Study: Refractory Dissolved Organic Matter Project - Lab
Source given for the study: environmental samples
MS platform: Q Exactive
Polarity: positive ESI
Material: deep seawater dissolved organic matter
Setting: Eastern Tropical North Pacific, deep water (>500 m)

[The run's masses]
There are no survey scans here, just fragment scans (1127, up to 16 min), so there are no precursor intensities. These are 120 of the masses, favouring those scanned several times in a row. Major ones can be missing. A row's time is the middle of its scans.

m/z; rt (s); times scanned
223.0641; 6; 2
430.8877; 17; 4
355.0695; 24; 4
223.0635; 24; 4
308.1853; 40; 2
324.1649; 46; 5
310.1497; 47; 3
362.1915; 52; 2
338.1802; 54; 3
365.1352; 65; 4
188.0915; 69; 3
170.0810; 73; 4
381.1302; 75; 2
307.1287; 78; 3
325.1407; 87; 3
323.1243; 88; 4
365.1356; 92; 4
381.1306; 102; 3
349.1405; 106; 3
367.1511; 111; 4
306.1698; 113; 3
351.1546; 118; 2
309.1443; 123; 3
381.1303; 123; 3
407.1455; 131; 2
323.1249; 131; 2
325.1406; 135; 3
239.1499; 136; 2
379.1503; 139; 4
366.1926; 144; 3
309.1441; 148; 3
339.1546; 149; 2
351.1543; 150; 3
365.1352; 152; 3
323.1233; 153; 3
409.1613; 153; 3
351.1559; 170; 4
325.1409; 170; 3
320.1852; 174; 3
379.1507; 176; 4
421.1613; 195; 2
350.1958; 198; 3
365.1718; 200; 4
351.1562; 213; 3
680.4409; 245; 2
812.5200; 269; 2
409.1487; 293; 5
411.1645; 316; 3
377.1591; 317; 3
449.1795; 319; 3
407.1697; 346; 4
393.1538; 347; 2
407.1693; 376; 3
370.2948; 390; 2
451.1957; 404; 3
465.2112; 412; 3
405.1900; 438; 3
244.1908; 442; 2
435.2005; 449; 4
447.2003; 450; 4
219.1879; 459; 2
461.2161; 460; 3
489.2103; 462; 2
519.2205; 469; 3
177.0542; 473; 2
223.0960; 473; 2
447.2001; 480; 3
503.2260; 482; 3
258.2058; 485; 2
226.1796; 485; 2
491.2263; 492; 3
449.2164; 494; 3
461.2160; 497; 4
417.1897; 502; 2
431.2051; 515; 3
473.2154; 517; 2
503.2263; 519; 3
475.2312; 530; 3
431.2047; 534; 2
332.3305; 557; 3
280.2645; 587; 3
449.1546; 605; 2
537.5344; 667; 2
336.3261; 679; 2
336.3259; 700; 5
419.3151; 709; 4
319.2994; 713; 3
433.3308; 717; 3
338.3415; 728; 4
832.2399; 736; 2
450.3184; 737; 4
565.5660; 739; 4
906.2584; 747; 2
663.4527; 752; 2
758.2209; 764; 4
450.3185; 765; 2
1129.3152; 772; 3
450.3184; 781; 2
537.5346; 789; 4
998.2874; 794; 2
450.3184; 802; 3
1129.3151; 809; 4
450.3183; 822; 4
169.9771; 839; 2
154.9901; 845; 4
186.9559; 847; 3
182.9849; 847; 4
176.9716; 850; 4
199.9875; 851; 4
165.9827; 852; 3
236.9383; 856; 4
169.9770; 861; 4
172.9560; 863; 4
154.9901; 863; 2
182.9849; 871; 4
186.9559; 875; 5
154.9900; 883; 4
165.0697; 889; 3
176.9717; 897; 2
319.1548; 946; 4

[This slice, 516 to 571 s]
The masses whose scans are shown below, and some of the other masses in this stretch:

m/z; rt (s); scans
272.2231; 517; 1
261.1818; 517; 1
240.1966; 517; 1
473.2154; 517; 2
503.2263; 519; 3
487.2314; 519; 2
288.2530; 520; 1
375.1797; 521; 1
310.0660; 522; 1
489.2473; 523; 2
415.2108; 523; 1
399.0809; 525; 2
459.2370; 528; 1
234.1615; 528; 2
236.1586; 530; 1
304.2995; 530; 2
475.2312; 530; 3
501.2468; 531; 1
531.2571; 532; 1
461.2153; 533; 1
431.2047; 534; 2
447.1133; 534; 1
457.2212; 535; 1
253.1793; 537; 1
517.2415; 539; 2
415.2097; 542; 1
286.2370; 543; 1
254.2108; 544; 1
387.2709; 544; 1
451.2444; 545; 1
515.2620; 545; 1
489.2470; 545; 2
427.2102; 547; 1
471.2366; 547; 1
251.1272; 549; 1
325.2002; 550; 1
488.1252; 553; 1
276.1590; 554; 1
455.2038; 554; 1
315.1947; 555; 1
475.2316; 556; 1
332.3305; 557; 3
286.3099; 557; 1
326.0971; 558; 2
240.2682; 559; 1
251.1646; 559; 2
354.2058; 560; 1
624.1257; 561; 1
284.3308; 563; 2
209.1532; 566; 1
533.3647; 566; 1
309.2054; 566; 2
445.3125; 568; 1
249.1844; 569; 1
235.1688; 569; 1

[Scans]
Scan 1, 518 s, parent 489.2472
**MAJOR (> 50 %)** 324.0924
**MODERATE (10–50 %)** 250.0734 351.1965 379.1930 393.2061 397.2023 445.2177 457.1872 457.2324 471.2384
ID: No confident match or formula.

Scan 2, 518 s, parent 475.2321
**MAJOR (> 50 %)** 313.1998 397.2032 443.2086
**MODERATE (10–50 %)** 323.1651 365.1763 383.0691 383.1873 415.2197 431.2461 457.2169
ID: Composition C26H35O8+; not identified further. This scan alone may not settle the call.

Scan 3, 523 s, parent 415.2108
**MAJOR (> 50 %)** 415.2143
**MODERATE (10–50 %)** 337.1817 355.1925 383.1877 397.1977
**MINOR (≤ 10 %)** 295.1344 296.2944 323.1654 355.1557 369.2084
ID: Unknown.

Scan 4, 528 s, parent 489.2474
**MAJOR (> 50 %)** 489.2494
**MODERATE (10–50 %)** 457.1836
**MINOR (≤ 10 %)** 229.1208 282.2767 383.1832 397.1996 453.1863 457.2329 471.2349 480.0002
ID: Precursor loses H2O to 471.2349. Composition C27H37O8+; not identified further.

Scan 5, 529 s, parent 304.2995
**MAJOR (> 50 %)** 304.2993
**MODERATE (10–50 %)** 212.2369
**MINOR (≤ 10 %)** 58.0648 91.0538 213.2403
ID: Benzododecinium, CCCCCCCCCCCC[N+](C)(C)Cc1ccccc1 or a close isomer (C21H38N, [M]+). Class: Benzene and substituted derivatives.

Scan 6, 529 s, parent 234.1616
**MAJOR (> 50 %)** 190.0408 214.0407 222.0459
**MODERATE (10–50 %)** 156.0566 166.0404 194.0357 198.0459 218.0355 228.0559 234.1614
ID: Tentative composition C12H25ClNO+. This scan alone may not settle the call.

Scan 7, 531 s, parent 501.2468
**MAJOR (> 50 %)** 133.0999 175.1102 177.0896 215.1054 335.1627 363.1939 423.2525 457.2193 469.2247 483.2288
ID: Tentative composition C28H37O8+.

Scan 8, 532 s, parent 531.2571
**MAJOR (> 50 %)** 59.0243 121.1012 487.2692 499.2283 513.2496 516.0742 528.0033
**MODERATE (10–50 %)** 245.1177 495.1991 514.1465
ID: Small ions: 121.1012 C9H13+.

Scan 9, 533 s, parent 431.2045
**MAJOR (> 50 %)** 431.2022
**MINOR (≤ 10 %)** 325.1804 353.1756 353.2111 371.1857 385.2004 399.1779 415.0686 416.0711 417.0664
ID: Precursor loses CH4O to 399.1779. Composition C24H31O7+; not identified further. This scan alone may not settle the call.

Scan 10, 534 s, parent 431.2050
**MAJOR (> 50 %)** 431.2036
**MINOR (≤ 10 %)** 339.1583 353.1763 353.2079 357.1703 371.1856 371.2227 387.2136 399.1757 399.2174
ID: Precursor loses CO2 to 387.2136. Composition C24H31O7+; not identified further. This scan alone may not settle the call.

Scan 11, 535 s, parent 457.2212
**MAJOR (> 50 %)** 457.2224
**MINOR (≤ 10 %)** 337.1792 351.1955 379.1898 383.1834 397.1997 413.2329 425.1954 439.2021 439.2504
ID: Precursor loses C2H4O2 to 397.1997. Likely formula C26H32O7 ([M+H]+, ion C26H33O7+).
Possible structures for C26H32O7 [M+H]+ (probability):
- 0.07 Berkeleydione, C=C1C2(C)CC3C(C)=C4CC(=O)OC(C)(C)C4=CCC3(C)C1(C(=O)OC)C(=O)C(C)(O)C2=O
- 0.07 preaustinoid A3, C=C1C2(C)CC3=C(C)C4(C=CC(=O)OC4(C)C)CCC3(C)C1(C(=O)OC)C(=O)C(C)(O)C2=O
- 0.05 Dhilirolide F, C=C1C2(C)CC3C(C)=C4CC(=O)OC(C)(C)C4=CCC3(C)C1(C(=O)OC)C(O)(C(C)=O)C2=O
- 0.81 something else

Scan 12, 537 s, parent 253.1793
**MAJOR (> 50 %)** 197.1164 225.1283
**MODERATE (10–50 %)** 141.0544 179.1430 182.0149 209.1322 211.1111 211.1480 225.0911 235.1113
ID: Precursor loses C4H8 to 197.1164. Likely formula C15H24O3 ([M+H]+, ion C15H25O3+).

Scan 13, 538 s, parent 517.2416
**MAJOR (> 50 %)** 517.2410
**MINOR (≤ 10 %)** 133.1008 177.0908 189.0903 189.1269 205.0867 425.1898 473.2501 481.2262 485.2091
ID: Precursor loses CO2 to 473.2501. Small ions: 133.1008 C10H13+.

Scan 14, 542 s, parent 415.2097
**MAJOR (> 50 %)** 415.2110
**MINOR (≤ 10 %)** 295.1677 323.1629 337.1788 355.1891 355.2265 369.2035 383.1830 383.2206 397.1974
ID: Precursor loses H2O to 397.1974, CH4O to 383.1830, CH2O2 to 369.2035, C2H4O2 to 355.1891. Candidate ion formulas, none certain: C24H31O6+, score 0.74.

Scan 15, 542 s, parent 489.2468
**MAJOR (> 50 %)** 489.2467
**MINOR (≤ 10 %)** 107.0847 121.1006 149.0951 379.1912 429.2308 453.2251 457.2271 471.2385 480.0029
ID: Precursor loses 2 H2O to 453.2251. Tentative composition C27H37O8+.

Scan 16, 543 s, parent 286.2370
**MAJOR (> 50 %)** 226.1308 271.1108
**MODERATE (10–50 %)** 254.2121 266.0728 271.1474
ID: Composition C16H32NO3+; not identified further. This scan alone may not settle the call.

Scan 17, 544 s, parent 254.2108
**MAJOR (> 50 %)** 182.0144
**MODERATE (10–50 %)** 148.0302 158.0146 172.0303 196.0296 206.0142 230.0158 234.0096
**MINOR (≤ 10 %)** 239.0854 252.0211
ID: Composition C15H28NO2+; not identified further. This scan alone may not settle the call.

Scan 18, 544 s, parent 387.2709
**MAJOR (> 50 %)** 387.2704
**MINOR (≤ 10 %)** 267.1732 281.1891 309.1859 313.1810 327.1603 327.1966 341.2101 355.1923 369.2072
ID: Tentative composition C19H40NaO6+. This ion alone may not settle the call.

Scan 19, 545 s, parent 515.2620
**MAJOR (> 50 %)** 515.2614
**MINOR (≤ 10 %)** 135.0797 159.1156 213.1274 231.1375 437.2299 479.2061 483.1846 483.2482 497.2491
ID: Precursor loses H2O to 497.2491. Tentative composition C29H39O8+.
Possible structures for C29H38O8 [M+H]+ (probability):
- 0.18 Setosusin, CC(=O)OC1CC(=O)OC(C)(C)C2CCC3(C)C(CC=C(C)C34CC3(OC(C)=C(C)C3=O)C(=O)O4)C12C
- 0.82 something else

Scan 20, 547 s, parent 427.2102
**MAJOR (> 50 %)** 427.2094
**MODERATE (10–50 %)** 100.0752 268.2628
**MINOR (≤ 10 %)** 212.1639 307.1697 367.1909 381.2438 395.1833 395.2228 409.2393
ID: Precursor loses CH4O to 395.1833. Small ions: 100.0752 C5H10NO+.

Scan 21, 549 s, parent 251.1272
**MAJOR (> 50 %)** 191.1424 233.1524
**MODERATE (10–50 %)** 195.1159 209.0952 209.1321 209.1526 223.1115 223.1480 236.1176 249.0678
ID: Composition C14H19O4+; not identified further. This scan alone may not settle the call.

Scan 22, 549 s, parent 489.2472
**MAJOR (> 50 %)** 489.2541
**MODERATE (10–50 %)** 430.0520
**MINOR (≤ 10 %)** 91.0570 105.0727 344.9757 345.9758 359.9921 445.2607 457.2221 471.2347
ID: Precursor loses H2O to 471.2347.

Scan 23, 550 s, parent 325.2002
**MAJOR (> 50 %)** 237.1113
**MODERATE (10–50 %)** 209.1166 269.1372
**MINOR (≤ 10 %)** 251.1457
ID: Precursor loses C4H8 to 269.1372. Likely formula C18H28O5 ([M+H]+, ion C18H29O5+). This scan alone may not settle the call.

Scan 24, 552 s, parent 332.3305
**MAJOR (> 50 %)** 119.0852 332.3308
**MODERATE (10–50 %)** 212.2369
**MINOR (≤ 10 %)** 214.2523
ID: Composition C23H42N+; not identified further. Class: Benzene and substituted derivatives.

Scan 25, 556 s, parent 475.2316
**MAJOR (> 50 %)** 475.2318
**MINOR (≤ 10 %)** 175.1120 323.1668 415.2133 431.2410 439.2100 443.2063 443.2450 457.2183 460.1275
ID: Precursor loses 2 H2O to 439.2100, CO2 to 431.2410. Fragment formulas: 439.2100 C26H31O6+, 431.2410 C25H35O6+, 175.1120 C12H15O+. Composition C26H35O8+; not identified further.

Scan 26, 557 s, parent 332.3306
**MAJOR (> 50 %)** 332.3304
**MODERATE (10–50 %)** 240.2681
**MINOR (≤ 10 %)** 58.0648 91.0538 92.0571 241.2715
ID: Peaks explained: 240.2681 C16H34N+, 91.0538 C7H7+, 58.0648 C3H8N+. Benzyl-dimethyl-tetradecylammonium, CCCCCCCCCCCCCC[N+](C)(C)Cc1ccccc1 or a close isomer (C23H42N, [M]+). Class: Benzene and substituted derivatives.

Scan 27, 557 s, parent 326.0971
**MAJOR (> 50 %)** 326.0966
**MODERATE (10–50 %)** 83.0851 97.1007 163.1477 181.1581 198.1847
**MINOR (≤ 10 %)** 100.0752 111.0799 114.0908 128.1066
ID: Small ions: 128.1066 C7H14NO+, 114.0908 C6H12NO+, 100.0752 C5H10NO+, 97.1007 C7H13+, 83.0851 C6H11+.

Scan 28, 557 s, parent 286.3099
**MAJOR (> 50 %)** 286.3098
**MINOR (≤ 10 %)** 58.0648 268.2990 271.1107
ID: Precursor loses H2O to 268.2990. Likely formula C18H39NO ([M+H]+, ion C18H40NO+).

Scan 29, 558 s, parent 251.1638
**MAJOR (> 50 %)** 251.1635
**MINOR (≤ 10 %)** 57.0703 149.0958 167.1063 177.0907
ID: Assigned ions: 177.0907 C11H13O2+, 167.1063 C10H15O2+, 149.0958 C10H13O+, 57.0703 C4H9+. Likely formula C15H22O3 ([M+H]+, ion C15H23O3+).
Possible structures for C15H22O3 [M+H]+ (probability):
- 0.37 CC(C)(C)C(=O)OCC1=CC(=O)C2CC1C2(C)C
- 0.06 CC(C)(C)C(=O)OC1CCC2=CC(=O)CCC21C
- 0.57 something else

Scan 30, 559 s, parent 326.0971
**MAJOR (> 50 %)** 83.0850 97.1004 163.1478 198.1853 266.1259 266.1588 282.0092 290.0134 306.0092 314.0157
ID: Small ions: 97.1004 C7H13+, 83.0850 C6H11+.

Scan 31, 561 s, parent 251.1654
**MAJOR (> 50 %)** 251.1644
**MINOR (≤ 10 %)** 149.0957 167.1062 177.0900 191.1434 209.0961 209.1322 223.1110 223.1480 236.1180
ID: Precursor loses C2H4O2 to 191.1434. Small ions: 167.1062 C10H15O2+, 149.0957 C10H13O+.

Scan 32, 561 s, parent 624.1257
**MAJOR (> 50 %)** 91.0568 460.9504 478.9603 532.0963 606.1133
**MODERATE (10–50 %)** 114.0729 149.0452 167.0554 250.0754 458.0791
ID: Precursor loses H2O to 606.1133. Small ions: 167.0554 C6H7N4O2+, 149.0452 C6H5N4O+.

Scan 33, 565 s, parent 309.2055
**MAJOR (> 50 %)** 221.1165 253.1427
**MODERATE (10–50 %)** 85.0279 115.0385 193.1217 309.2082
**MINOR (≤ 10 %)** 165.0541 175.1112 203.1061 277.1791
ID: Peaks explained: 253.1427 C14H21O4+, 221.1165 C13H17O3+, 115.0385 C5H7O3+. Likely formula C18H28O4 ([M+H]+, ion C18H29O4+).

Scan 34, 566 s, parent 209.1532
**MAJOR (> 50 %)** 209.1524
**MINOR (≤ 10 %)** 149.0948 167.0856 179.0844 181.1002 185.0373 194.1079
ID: Composition C13H21O2+; not identified further. This scan alone may not settle the call.

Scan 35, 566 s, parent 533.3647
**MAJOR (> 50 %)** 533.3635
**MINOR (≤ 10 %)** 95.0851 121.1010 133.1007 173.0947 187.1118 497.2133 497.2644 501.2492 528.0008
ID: Composition C26H54NaO9+; not identified further. Class: Organooxygen compounds. This ion alone may not settle the call.

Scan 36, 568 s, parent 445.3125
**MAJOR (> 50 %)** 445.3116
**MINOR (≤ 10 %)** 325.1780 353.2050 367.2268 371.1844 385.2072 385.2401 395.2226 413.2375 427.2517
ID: Tentative composition C22H46NaO7+. This ion alone may not settle the call.

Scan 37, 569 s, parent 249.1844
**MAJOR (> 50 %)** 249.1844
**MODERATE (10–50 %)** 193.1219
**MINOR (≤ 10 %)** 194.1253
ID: Precursor loses C4H8 to 193.1219. [M+H]+ of C16H24O2, probably 3',5'-Bis(tert-butyl)-4'-hydroxyacetophenone, CC(=O)c1cc(C(C)(C)C)c(O)c(C(C)(C)C)c1.
Possible structures for C16H24O2 [M+H]+ (probability):
- 0.75 3',5'-Bis(tert-butyl)-4'-hydroxyacetophenone, CC(=O)c1cc(C(C)(C)C)c(O)c(C(C)(C)C)c1
- 0.03 1-(3,5-ditert-butyl-2-hydroxyphenyl)ethanone, CC(=O)c1cc(C(C)(C)C)cc(C(C)(C)C)c1O
- 0.03 7-tert-butyl-2,2,8-trimethyl-3,4-dihydrochromen-6-ol, Cc1c2c(cc(O)c1C(C)(C)C)CCC(C)(C)O2
- 0.19 something else

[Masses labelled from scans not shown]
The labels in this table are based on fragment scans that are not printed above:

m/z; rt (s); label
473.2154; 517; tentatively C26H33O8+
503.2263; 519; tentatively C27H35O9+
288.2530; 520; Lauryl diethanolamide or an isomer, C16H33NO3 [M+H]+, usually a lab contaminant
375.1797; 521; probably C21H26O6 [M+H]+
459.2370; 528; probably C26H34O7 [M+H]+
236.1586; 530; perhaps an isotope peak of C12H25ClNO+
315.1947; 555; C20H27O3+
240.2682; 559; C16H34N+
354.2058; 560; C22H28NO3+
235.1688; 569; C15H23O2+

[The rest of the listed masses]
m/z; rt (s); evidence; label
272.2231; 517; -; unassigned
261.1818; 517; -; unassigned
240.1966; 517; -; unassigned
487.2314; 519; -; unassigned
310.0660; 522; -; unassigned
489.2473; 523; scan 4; C27H37O8+
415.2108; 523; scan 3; unassigned
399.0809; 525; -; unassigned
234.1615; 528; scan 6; tentatively C12H25ClNO+
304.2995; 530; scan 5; Benzododecinium or an isomer, C21H38N [M]+, usually a lab contaminant
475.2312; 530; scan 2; probably C26H35O8+
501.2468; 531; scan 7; tentatively C28H37O8+
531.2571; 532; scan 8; unassigned
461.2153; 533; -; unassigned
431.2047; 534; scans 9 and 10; probably C24H31O7+
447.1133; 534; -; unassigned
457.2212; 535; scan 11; probably C26H32O7 [M+H]+
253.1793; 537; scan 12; probably C15H24O3 [M+H]+
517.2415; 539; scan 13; unassigned
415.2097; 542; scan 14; unassigned
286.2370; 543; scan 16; probably C16H32NO3+
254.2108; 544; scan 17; probably C15H28NO2+
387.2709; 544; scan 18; tentatively C19H40NaO6+
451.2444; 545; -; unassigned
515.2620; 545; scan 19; tentatively C29H39O8+
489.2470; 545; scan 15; tentatively C27H37O8+
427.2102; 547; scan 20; unassigned
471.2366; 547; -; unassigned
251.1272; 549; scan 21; probably C14H19O4+
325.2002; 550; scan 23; probably C18H28O5 [M+H]+
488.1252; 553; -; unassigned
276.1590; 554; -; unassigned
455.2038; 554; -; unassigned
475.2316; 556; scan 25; probably C26H35O8+
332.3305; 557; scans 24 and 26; Benzyl-dimethyl-tetradecylammonium or an isomer, C23H42N [M]+, usually a lab contaminant
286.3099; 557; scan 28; probably C18H39NO [M+H]+
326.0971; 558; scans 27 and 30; unassigned
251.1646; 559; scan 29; probably C15H22O3 [M+H]+
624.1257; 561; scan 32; unassigned
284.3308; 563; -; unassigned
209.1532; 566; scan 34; probably C13H21O2+
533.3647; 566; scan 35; probably C26H54NaO9+
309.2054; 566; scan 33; probably C18H28O4 [M+H]+
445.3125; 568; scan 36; tentatively C22H46NaO7+
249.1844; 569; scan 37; likely 3',5'-Bis(tert-butyl)-4'-hydroxyacetophenone, C16H24O2 [M+H]+, usually a lab contaminant